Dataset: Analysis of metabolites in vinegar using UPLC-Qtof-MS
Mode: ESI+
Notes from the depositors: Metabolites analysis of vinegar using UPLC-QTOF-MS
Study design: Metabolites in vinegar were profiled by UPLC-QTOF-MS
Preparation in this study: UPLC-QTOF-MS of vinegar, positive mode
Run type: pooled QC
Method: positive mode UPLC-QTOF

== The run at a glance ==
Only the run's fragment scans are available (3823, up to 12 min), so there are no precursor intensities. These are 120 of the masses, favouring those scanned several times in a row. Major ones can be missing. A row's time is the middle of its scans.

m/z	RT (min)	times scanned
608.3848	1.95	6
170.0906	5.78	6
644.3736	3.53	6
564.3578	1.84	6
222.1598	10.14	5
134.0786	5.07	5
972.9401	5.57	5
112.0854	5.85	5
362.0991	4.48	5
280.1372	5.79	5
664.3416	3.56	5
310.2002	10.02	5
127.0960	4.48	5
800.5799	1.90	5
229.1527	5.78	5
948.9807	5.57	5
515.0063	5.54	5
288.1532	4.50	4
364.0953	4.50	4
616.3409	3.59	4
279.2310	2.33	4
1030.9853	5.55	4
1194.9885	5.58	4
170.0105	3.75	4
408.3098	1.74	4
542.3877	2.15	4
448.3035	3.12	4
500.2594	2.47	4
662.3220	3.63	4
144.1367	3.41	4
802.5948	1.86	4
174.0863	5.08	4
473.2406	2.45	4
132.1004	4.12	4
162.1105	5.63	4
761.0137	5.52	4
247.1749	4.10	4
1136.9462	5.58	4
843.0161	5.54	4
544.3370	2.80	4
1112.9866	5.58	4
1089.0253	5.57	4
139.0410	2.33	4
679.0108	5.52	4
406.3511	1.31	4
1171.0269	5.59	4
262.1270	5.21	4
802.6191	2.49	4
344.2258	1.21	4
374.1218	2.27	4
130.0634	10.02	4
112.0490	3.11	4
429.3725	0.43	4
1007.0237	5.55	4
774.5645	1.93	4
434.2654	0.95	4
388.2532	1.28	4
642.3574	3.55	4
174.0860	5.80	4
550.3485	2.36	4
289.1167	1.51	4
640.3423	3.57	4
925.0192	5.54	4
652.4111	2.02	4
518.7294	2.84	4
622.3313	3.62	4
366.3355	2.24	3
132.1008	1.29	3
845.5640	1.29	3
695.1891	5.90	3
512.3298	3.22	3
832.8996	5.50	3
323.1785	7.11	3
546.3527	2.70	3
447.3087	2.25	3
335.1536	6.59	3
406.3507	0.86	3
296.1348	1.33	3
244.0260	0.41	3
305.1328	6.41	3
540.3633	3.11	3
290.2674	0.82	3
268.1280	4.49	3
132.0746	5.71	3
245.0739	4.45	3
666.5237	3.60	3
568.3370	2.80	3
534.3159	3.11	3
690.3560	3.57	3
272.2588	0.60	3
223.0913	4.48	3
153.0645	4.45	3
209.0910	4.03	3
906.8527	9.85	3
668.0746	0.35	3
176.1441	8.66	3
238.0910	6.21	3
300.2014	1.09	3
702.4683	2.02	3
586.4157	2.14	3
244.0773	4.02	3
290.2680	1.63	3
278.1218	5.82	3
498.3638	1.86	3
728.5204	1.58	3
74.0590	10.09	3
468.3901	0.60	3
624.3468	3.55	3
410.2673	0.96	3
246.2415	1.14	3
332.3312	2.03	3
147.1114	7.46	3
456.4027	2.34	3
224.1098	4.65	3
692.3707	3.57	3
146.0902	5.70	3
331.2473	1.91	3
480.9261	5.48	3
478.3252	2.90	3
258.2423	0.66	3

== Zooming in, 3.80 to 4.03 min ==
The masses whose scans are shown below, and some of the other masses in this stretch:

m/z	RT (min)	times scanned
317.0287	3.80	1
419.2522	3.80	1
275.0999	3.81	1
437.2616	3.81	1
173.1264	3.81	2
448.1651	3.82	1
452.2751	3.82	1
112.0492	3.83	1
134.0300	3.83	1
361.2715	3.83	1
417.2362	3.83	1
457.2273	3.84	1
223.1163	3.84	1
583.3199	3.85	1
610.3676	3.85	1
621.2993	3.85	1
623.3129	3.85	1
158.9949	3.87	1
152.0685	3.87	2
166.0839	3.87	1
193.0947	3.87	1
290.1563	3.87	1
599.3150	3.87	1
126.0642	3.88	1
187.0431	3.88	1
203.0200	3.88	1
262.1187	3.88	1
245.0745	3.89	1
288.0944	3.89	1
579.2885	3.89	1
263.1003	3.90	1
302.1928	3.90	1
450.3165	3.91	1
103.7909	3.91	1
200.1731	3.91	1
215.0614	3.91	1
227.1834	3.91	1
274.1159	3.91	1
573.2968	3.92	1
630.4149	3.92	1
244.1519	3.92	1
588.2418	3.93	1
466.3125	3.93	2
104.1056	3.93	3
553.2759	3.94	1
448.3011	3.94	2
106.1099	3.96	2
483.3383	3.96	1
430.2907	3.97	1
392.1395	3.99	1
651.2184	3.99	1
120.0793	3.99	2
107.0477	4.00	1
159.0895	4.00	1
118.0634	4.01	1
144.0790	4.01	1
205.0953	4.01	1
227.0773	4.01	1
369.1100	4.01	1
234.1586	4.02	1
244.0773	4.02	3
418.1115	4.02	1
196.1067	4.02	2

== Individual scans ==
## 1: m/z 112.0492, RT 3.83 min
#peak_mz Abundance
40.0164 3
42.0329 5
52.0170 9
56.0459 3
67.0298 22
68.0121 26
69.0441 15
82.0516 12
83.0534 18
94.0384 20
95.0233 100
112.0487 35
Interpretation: Level 2: Cytosine | C4H5N3O | [M+H]+ | Nc1ccnc(=O)[nH]1.
Peak formulas, by exact mass:
- 40.0164 C2H2N+ loss of C2H4N2O
- 42.0329 C2H4N+ loss of C2H2N2O
- 52.0170 C3H2N+ loss of CH4N2O
- 67.0298 C3H3N2+ loss of CH3NO
- 68.0121 C3H2NO+ loss of CH4N2
- 69.0441 C3H5N2+ loss of HNCO
- 94.0384 C4H4N3+ loss of H2O
- 95.0233 C4H3N2O+ loss of NH3
- 112.0487 precursor

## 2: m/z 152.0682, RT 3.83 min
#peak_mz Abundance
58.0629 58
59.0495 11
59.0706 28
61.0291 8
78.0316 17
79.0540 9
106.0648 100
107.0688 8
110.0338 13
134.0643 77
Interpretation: Tentative composition C8H10NO2+. This scan alone may not settle the call.

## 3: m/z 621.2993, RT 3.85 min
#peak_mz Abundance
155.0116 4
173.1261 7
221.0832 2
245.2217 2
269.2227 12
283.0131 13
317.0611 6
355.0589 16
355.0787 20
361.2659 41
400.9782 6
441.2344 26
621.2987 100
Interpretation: Likely the lipid LPI 18:1 (C27H51O12P, [M+Na]+). This ion alone may not settle the call. (p = 0.74).
Peak formulas, by exact mass:
- 361.2659 C21H38NaO3+
- 441.2344 C21H39NaO6P+
- 621.2987 precursor

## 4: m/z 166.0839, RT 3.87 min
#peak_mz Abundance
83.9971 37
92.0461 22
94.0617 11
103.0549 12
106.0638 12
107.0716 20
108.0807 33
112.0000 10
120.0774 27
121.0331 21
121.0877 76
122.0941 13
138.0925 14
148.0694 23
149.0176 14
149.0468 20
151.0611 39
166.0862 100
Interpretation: Likely formula C9H11NO2 ([M+H]+, ion C9H12NO2+). (p = 0.80).
Peak formulas, by exact mass:
- 103.0549 C8H7+ loss of CH5NO2
- 106.0638 C7H8N+ loss of C2H4O2
- 108.0807 C7H10N+ loss of C2H2O2
- 122.0941 C8H12N+ loss of CO2
- 166.0862 precursor
Possible structures for C9H11NO2 [M+H]+ (probability):
- 2-(4-ethyl-3-pyridinyl)acetic acid, CCc1ccncc1CC(=O)O (in silico) 0.06
- 2-(5-ethyl-3-pyridinyl)acetic acid, CCc1cncc(CC(=O)O)c1 0.04
- 2-(6-ethyl-3-pyridinyl)acetic acid, CCc1ccc(CC(=O)O)cn1 (in silico) 0.03
- other 0.87

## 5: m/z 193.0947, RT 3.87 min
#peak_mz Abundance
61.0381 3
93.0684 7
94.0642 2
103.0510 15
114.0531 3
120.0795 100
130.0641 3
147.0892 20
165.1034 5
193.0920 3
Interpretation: Likely formula C10H12N2O2 ([M+H]+, ion C10H13N2O2+). (p = 0.74).
Peak formulas, by exact mass:
- 93.0684 C7H9+
- 103.0510 C3H7N2O2+ loss of C7H6
- 120.0795 C8H10N+ loss of C2H3NO2
- 147.0892 C9H11N2+ loss of CH2O2

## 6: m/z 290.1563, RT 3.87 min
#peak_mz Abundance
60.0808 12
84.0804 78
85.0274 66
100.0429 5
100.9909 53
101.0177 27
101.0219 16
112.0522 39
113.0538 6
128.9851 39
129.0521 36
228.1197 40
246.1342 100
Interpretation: acylcarnitine; CAR 6:1;O2; C13H23NO6; [M+H]+. Only the carbons, unsaturation and extra oxygens of the chain are known.
Peak formulas, by exact mass:
- 60.0808 C3H10N+
- 84.0804 C5H10N+
- 85.0274 C4H5O2+
- 101.0219 C4H5O3+
- 129.0521 C6H9O3+
- 228.1197 C11H18NO4+ loss of C2H6O2
- 246.1342 C11H20NO5+ loss of C2H4O

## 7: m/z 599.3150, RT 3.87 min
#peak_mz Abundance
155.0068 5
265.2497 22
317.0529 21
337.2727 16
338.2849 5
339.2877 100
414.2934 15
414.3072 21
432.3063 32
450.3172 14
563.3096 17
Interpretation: Elutes with scan 3, and together they fit one molecule, C27H51O12P, as [M+Na]+ there and [M+H]+ here. That would make the ion C27H52O12P+.
Peak formulas, by exact mass:
- 265.2497 C18H33O+
- 337.2727 C21H37O3+
- 339.2877 C21H39O3+

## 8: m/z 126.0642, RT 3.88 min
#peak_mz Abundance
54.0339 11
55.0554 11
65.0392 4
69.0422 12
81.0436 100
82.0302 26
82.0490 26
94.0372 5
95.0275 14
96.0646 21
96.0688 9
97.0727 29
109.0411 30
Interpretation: Likely formula C5H7N3O ([M+H]+, ion C5H8N3O+).

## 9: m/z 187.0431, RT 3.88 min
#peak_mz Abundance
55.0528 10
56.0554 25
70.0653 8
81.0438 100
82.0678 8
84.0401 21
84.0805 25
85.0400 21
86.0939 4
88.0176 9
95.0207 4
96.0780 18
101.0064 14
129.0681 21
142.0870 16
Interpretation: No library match. Formula: undetermined. By mass alone: 55.0528 C4H7+.

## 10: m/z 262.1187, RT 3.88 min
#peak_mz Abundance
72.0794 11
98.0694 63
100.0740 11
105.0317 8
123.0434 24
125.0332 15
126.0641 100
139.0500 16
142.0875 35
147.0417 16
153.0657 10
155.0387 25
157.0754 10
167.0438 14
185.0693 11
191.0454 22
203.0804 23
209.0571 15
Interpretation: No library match. Formula: undetermined. By mass alone: 72.0794 C4H10N+.

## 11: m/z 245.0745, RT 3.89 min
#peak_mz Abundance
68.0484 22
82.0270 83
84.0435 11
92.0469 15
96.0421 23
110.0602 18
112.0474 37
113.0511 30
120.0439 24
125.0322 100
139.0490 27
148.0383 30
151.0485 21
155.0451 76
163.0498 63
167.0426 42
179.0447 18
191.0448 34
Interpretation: Appears at about the same time as scan 1, and the two masses fit one molecule, C4H5N3O, as [M+H]+ there and [2M+Na]+ here. Going by this scan only: Tentative: Pseudouridine (C9H12N2O6, [M+H]+), O=c1[nH]cc(C2OC(CO)C(O)C2O)c(=O)[nH]1, or a close isomer.
Peak formulas, by exact mass:
- 68.0484 C4H6N+
- 82.0270 C4H4NO+
- 84.0435 C4H6NO+
- 96.0421 C5H6NO+
- 110.0602 C6H8NO+
- 120.0439 C7H6NO+
- 125.0322 C5H5N2O2+
- 139.0490 C6H7N2O2+
- 148.0383 C8H6NO2+
- 151.0485 C7H7N2O2+ loss of C2H6O4
- 155.0451 C6H7N2O3+ loss of C3H6O3
- 163.0498 C8H7N2O2+
- 167.0426 C7H7N2O3+ loss of C2H6O3
- 179.0447 C8H7N2O3+
- 191.0448 C9H7N2O3+ loss of 3 H2O

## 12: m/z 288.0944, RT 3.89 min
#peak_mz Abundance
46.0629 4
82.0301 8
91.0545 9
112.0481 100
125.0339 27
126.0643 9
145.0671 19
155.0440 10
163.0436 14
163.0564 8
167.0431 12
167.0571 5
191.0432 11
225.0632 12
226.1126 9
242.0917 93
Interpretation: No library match. Ranked ion formulas (unconfirmed): C14H14N3O4+ 0.28. Losses from the precursor: CH2O2 to 242.0917. By mass alone: 112.0481 C4H6N3O+, 82.0301 C4H4NO+.

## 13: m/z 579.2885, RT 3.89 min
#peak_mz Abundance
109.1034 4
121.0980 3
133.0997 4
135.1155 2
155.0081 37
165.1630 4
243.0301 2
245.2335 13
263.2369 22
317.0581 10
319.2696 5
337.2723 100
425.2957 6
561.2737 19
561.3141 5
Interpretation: Tentative composition C27H48O11P+. (p = 0.55).
Peak formulas, by exact mass:
- 133.0997 C10H13+
- 155.0081 C3H8O5P+
- 263.2369 C18H31O+
- 337.2723 C21H37O3+
- 561.2737 C27H46O10P+ loss of H2O

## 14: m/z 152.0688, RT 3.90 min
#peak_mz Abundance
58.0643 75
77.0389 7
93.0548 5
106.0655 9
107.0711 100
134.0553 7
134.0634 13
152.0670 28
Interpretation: Likely formula C8H9NO2 ([M+H]+, ion C8H10NO2+). (p = 0.86).
Peak formulas, by exact mass:
- 77.0389 C6H5+ loss of C2H5NO2
- 106.0655 C7H8N+ loss of CH2O2
Possible structures for C8H9NO2 [M+H]+ (probability):
- 2-(6-methyl-3-pyridinyl)acetic acid, Cc1ccc(CC(=O)O)cn1 0.43
- 2-(5-methyl-3-pyridinyl)acetic acid, Cc1cncc(CC(=O)O)c1 0.03
- other 0.54

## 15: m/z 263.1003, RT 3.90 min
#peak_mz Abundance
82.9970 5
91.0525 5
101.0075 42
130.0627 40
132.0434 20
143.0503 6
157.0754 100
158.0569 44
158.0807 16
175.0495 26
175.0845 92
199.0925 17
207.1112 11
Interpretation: Likely formula C13H14N2O4 ([M+H]+, ion C13H15N2O4+). (p = 0.88).
Peak formulas, by exact mass:
- 91.0525 C7H7+
- 130.0627 C9H8N+
- 132.0434 C8H6NO+
- 157.0754 C10H9N2+
- 175.0495 C9H7N2O2+ loss of C4H8O2
- 175.0845 C10H11N2O+ loss of C3H4O3
- 207.1112 C11H15N2O2+ loss of C2O2
Possible structures for C13H14N2O4 [M+H]+ (probability):
- 2-acetamido-3-(2-oxo-1,3-dihydroindol-3-yl)propanoic acid, CC(=O)NC(CC1C(=O)Nc2ccccc21)C(=O)O 0.06
- CC(=O)N1C(C(=O)O)CC2(O)c3ccccc3NC12 0.04
- other 0.90

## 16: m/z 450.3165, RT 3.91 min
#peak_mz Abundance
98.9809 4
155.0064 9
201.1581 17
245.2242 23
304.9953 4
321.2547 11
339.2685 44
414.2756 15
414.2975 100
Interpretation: Likely glycodeoxycholic acid, CC(CCC(=O)NCC(=O)O)C1CCC2C3CCC4CC(O)CCC4(C)C3CC(O)C12C or a close isomer (C26H43NO5, [M+H]+). (p = 0.86).
Peak formulas, by exact mass:
- 245.2242 C18H29+
- 321.2547 C24H33+
- 339.2685 C24H35O+
- 414.2975 C26H40NO3+ loss of 2 H2O
Possible structures for C26H43NO5 [M+H]+ (probability):
- glycodeoxycholic acid, CC(CCC(=O)NCC(=O)O)C1CCC2C3CCC4CC(O)CCC4(C)C3CC(O)C12C 0.15
- Glycoursodeoxycholic acid, CC(CCC(=O)NCC(=O)O)C1CCC2C3C(O)CC4CC(O)CCC4(C)C3CCC12C 0.06
- other 0.79

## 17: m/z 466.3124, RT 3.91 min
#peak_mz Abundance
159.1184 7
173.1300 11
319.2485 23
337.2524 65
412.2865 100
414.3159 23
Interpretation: Composition C26H44NO6+; not identified further. (p = 1.00).
Peak formulas, by exact mass:
- 173.1300 C13H17+
- 412.2865 C26H38NO3+ loss of 3 H2O

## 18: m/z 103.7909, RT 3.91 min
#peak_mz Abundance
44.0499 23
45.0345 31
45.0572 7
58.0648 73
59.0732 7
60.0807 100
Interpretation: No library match. Formula: undetermined.

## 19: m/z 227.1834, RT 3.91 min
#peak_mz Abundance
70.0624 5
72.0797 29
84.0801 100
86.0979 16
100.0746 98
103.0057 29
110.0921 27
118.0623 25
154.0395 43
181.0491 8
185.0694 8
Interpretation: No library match. Formula: undetermined. By mass alone: 84.0801 C5H10N+, 72.0797 C4H10N+. Possible markers: 84.0801 (lysine or pipecolate immonium).

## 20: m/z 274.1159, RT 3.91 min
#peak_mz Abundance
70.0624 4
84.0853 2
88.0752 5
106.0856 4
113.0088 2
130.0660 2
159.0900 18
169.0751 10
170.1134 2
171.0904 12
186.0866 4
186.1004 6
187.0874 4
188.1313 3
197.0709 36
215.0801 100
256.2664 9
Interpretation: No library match. Ranked ion formulas (unconfirmed): C14H16N3O3+ 0.65. Top candidate: [M+H]+ of C14H15N3O3. If C14H16N3O3+: fragment formulas: 215.0801 C12H11N2O2+, 197.0709 C12H9N2O+, 186.1004 C11H12N3+, 171.0904 C11H11N2+, 169.0751 C11H9N2+, 159.0900 C10H11N2+, 88.0752 C4H10NO+.

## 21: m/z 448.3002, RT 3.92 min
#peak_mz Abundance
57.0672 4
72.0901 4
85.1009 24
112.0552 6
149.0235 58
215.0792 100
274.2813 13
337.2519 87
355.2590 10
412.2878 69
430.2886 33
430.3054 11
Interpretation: Composition C26H42NO5+; not identified further. (p = 0.92).
Peak formulas, by exact mass:
- 85.1009 C6H13+
- 149.0235 C8H5O3+
- 337.2519 C24H33O+
- 355.2590 C24H35O2+ loss of C2H7NO3
- 430.2886 C26H40NO4+ loss of H2O
Possible structures for C26H43NO6 [M+H-H2O]+ (probability):
- glycocholic acid, CC(CCC(=O)NCC(=O)O)C1CCC2C3C(O)CC4CC(O)CCC4(C)C3CC(O)C12C 0.09
- CC(CCC(=O)NCC(=O)O)C1CCC2C3CC(O)C4CC(O)CCC4(C)C3CC(O)C12C 0.04
- other 0.87

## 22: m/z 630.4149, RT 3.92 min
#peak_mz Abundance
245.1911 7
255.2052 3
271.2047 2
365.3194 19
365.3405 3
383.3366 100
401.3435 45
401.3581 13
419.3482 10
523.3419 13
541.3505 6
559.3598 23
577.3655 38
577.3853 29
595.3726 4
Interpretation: Tentative composition C33H60NO10+. (p = 0.89). Likely class: Steroids and steroid derivatives.
Peak formulas, by exact mass:
- 245.1911 C17H25O+
- 401.3435 C27H45O2+
- 401.3581 C24H49O4+
- 419.3482 C27H47O3+
- 523.3419 C26H51O10+
- 541.3505 C33H49O6+
- 559.3598 C33H51O7+
- 577.3655 C33H53O8+ loss of 2 H2O + NH3
- 577.3853 C30H57O10+ loss of C3H3N

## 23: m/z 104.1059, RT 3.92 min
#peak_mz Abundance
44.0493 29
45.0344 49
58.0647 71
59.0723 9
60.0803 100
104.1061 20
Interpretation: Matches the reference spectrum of Choline. Formula C5H14NO, ion [M]+, structure C[N+](C)(C)CCO.
Peak formulas, by exact mass:
- 44.0493 C2H6N+ loss of C3H8O
- 45.0344 C2H5O+ loss of C3H9N
- 58.0647 C3H8N+ dimethyliminium
- 60.0803 C3H10N+ protonated trimethylamine
- 104.1061 precursor

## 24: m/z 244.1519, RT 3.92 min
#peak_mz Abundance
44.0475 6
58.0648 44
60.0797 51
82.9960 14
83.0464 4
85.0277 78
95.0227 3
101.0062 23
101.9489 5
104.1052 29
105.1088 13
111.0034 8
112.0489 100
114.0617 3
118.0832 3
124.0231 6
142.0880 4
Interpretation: Composition C12H22NO4+; not identified further. (p = 0.93).
Peak formulas, by exact mass:
- 44.0475 C2H6N+
- 58.0648 C3H8N+
- 60.0797 C3H10N+
- 85.0277 C4H5O2+
- 104.1052 C5H14NO+

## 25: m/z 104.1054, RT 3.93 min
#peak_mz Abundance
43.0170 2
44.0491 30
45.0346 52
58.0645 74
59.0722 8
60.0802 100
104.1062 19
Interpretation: C5H14NO, seen as [M]+. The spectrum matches Choline, C[N+](C)(C)CCO (MSI level 2).
Peak formulas, by exact mass:
- 43.0170 C2H3O+
- 44.0491 C2H6N+ loss of C3H8O
- 45.0346 C2H5O+ loss of C3H9N
- 58.0645 C3H8N+ dimethyliminium
- 60.0802 C3H10N+ protonated trimethylamine
- 104.1062 precursor

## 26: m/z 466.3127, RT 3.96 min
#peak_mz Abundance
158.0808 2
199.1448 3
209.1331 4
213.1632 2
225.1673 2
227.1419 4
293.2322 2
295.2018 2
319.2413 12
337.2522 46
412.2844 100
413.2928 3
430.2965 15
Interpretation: Neutral formula C26H43NO6 ([M+H]+); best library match glycocholic acid, SMILES OC1CC2CC(O)CCC2(C)C2CC(O)C3(C)C(C(C)CCC(=O)NCC(=O)O)CCC3C12.
Peak formulas, by exact mass:
- 158.0808 C7H12NO3+ from *C(C)CCC(=O)NCC(=O)O
- 209.1331 C16H17+
- 213.1632 C16H21+
- 227.1419 C16H19O+
- 319.2413 C24H31+
- 337.2522 C24H33O+
- 412.2844 C26H38NO3+ loss of 3 H2O
- 430.2965 C26H40NO4+ loss of 2 H2O

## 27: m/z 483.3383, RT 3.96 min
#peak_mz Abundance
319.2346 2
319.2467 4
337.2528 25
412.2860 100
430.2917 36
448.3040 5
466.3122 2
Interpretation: Appears at about the same time as scan 26, and the two masses fit one molecule, C26H43NO6, as [M+H]+ there and [M+NH4]+ here. [M+NH4]+ of C26H43NO6; best candidate, uncertain: glycocholic acid, CC(CCC(=O)NCC(=O)O)C1CCC2C3C(O)CC4CC(O)CCC4(C)C3CC(O)C12C. (p = 0.69). Likely class: Steroids and steroid derivatives.
Peak formulas, by exact mass:
- 412.2860 C26H38NO3+
- 430.2917 C26H40NO4+ loss of 2 H2O + NH3
- 448.3040 C26H42NO5+ loss of H2O + NH3
Possible structures for C26H43NO6 [M+NH4]+ (probability):
- glycocholic acid, CC(CCC(=O)NCC(=O)O)C1CCC2C3C(O)CC4CC(O)CCC4(C)C3CC(O)C12C 0.69
- glycohyocholic acid, CC(CCC(=O)NCC(=O)O)C1CCC2C3C(O)C(O)C4CC(O)CCC4(C)C3CCC12C 0.05
- other 0.26

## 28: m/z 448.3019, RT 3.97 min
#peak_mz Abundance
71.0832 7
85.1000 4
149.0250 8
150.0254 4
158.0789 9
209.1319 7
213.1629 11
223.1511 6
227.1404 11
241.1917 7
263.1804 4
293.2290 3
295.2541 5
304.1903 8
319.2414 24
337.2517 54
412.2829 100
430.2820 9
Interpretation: Composition C26H42NO5+; not identified further. (p = 0.90). Likely class: Steroids and steroid derivatives. This scan alone may not settle the call.
Peak formulas, by exact mass:
- 71.0832 C5H11+
- 85.1000 C6H13+
- 158.0789 C7H12NO3+
- 209.1319 C16H17+
- 213.1629 C16H21+
- 223.1511 C10H23O5+
- 227.1404 C16H19O+
- 241.1917 C18H25+
- 304.1903 C18H26NO3+
- 319.2414 C24H31+
- 337.2517 C24H33O+
- 412.2829 C26H38NO3+ loss of 2 H2O

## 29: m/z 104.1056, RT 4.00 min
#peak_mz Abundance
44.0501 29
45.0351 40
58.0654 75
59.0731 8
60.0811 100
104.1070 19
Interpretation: [M]+ of Choline (C5H14NO); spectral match. C[N+](C)(C)CCO Stereochemistry is not determined.
Peak formulas, by exact mass:
- 44.0501 C2H6N+ loss of C3H8O
- 58.0654 C3H8N+ dimethyliminium
- 60.0811 C3H10N+ protonated trimethylamine
- 104.1070 precursor

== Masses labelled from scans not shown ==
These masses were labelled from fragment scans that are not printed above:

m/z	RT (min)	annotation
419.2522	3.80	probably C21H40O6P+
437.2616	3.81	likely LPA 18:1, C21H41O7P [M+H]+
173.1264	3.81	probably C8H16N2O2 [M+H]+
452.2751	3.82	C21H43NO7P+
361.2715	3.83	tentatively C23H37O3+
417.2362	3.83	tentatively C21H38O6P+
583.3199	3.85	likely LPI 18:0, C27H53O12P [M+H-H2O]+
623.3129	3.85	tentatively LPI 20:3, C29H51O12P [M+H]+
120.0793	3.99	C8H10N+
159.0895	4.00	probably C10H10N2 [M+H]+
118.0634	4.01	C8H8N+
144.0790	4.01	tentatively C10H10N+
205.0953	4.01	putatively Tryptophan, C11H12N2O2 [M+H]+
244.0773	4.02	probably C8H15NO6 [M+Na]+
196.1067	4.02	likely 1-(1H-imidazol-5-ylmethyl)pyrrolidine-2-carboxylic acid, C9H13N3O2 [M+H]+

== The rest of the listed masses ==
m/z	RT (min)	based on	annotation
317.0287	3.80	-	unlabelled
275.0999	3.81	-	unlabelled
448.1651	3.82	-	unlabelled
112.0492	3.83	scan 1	putatively Cytosine, C4H5N3O [M+H]+
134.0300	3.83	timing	probably [M+Na]+ of the molecule that gives 112.0492 (putatively Cytosine)
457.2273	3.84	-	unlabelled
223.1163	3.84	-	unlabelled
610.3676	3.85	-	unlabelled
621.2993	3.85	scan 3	likely LPI 18:1, C27H51O12P [M+Na]+
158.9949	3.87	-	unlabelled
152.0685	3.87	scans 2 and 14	probably C8H9NO2 [M+H]+
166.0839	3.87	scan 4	probably C9H11NO2 [M+H]+
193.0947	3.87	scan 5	probably C10H12N2O2 [M+H]+
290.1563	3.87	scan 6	CAR 6:1;O2, C13H23NO6 [M+H]+
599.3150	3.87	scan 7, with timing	probably [M+H]+ of the molecule that gives 621.2993 (likely LPI 18:1)
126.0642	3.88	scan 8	probably C5H7N3O [M+H]+
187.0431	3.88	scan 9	unlabelled
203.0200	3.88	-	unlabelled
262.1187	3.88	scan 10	unlabelled
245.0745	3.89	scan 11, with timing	tentatively Pseudouridine or an isomer, C9H12N2O6 [M+H]+, though it may just be [2M+Na]+ of the molecule that gives 112.0492 (putatively Cytosine)
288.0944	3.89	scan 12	unlabelled
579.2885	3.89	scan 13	tentatively C27H48O11P+
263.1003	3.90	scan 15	probably C13H14N2O4 [M+H]+
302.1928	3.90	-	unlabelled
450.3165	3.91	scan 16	likely glycodeoxycholic acid or an isomer, C26H43NO5 [M+H]+
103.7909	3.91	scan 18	unlabelled
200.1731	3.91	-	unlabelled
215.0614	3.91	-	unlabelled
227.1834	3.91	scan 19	unlabelled
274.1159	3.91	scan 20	unlabelled
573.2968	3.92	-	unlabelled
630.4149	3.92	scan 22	tentatively C33H60NO10+
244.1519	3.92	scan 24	C12H22NO4+
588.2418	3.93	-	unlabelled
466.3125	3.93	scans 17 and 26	putatively glycocholic acid, C26H43NO6 [M+H]+
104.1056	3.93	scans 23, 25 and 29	putatively Choline, C5H14NO [M]+
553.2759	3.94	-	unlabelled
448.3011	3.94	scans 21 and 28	C26H42NO5+
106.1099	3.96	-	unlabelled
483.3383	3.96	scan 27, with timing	probably [M+NH4]+ of the molecule that gives 466.3125 (putatively glycocholic acid)
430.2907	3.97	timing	probably [M+H-2H2O]+ of the molecule that gives 466.3125 (putatively glycocholic acid)
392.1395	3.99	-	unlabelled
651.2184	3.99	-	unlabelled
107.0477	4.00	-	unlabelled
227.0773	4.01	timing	probably [M+Na]+ of the molecule that gives 205.0953 (putatively Tryptophan)
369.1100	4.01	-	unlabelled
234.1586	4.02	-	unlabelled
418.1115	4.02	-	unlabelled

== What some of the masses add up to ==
- At 3.83 min, 2 masses probably come from one molecule, putatively Cytosine (C4H5N3O): 112.0492 [M+H]+ and 134.0300 [M+Na]+.
- At 3.85 min, 2 masses probably come from one molecule, likely LPI 18:1 (C27H51O12P): 621.2993 [M+Na]+ and 599.3150 [M+H]+.
- At 3.93 min, 3 masses probably come from one molecule, putatively glycocholic acid (C26H43NO6): 466.3125 [M+H]+, 483.3383 [M+NH4]+ and 430.2907 [M+H-2H2O]+.
- At 4.01 min, 2 masses probably come from one molecule, putatively Tryptophan (C11H12N2O2): 205.0953 [M+H]+ and 227.0773 [M+Na]+.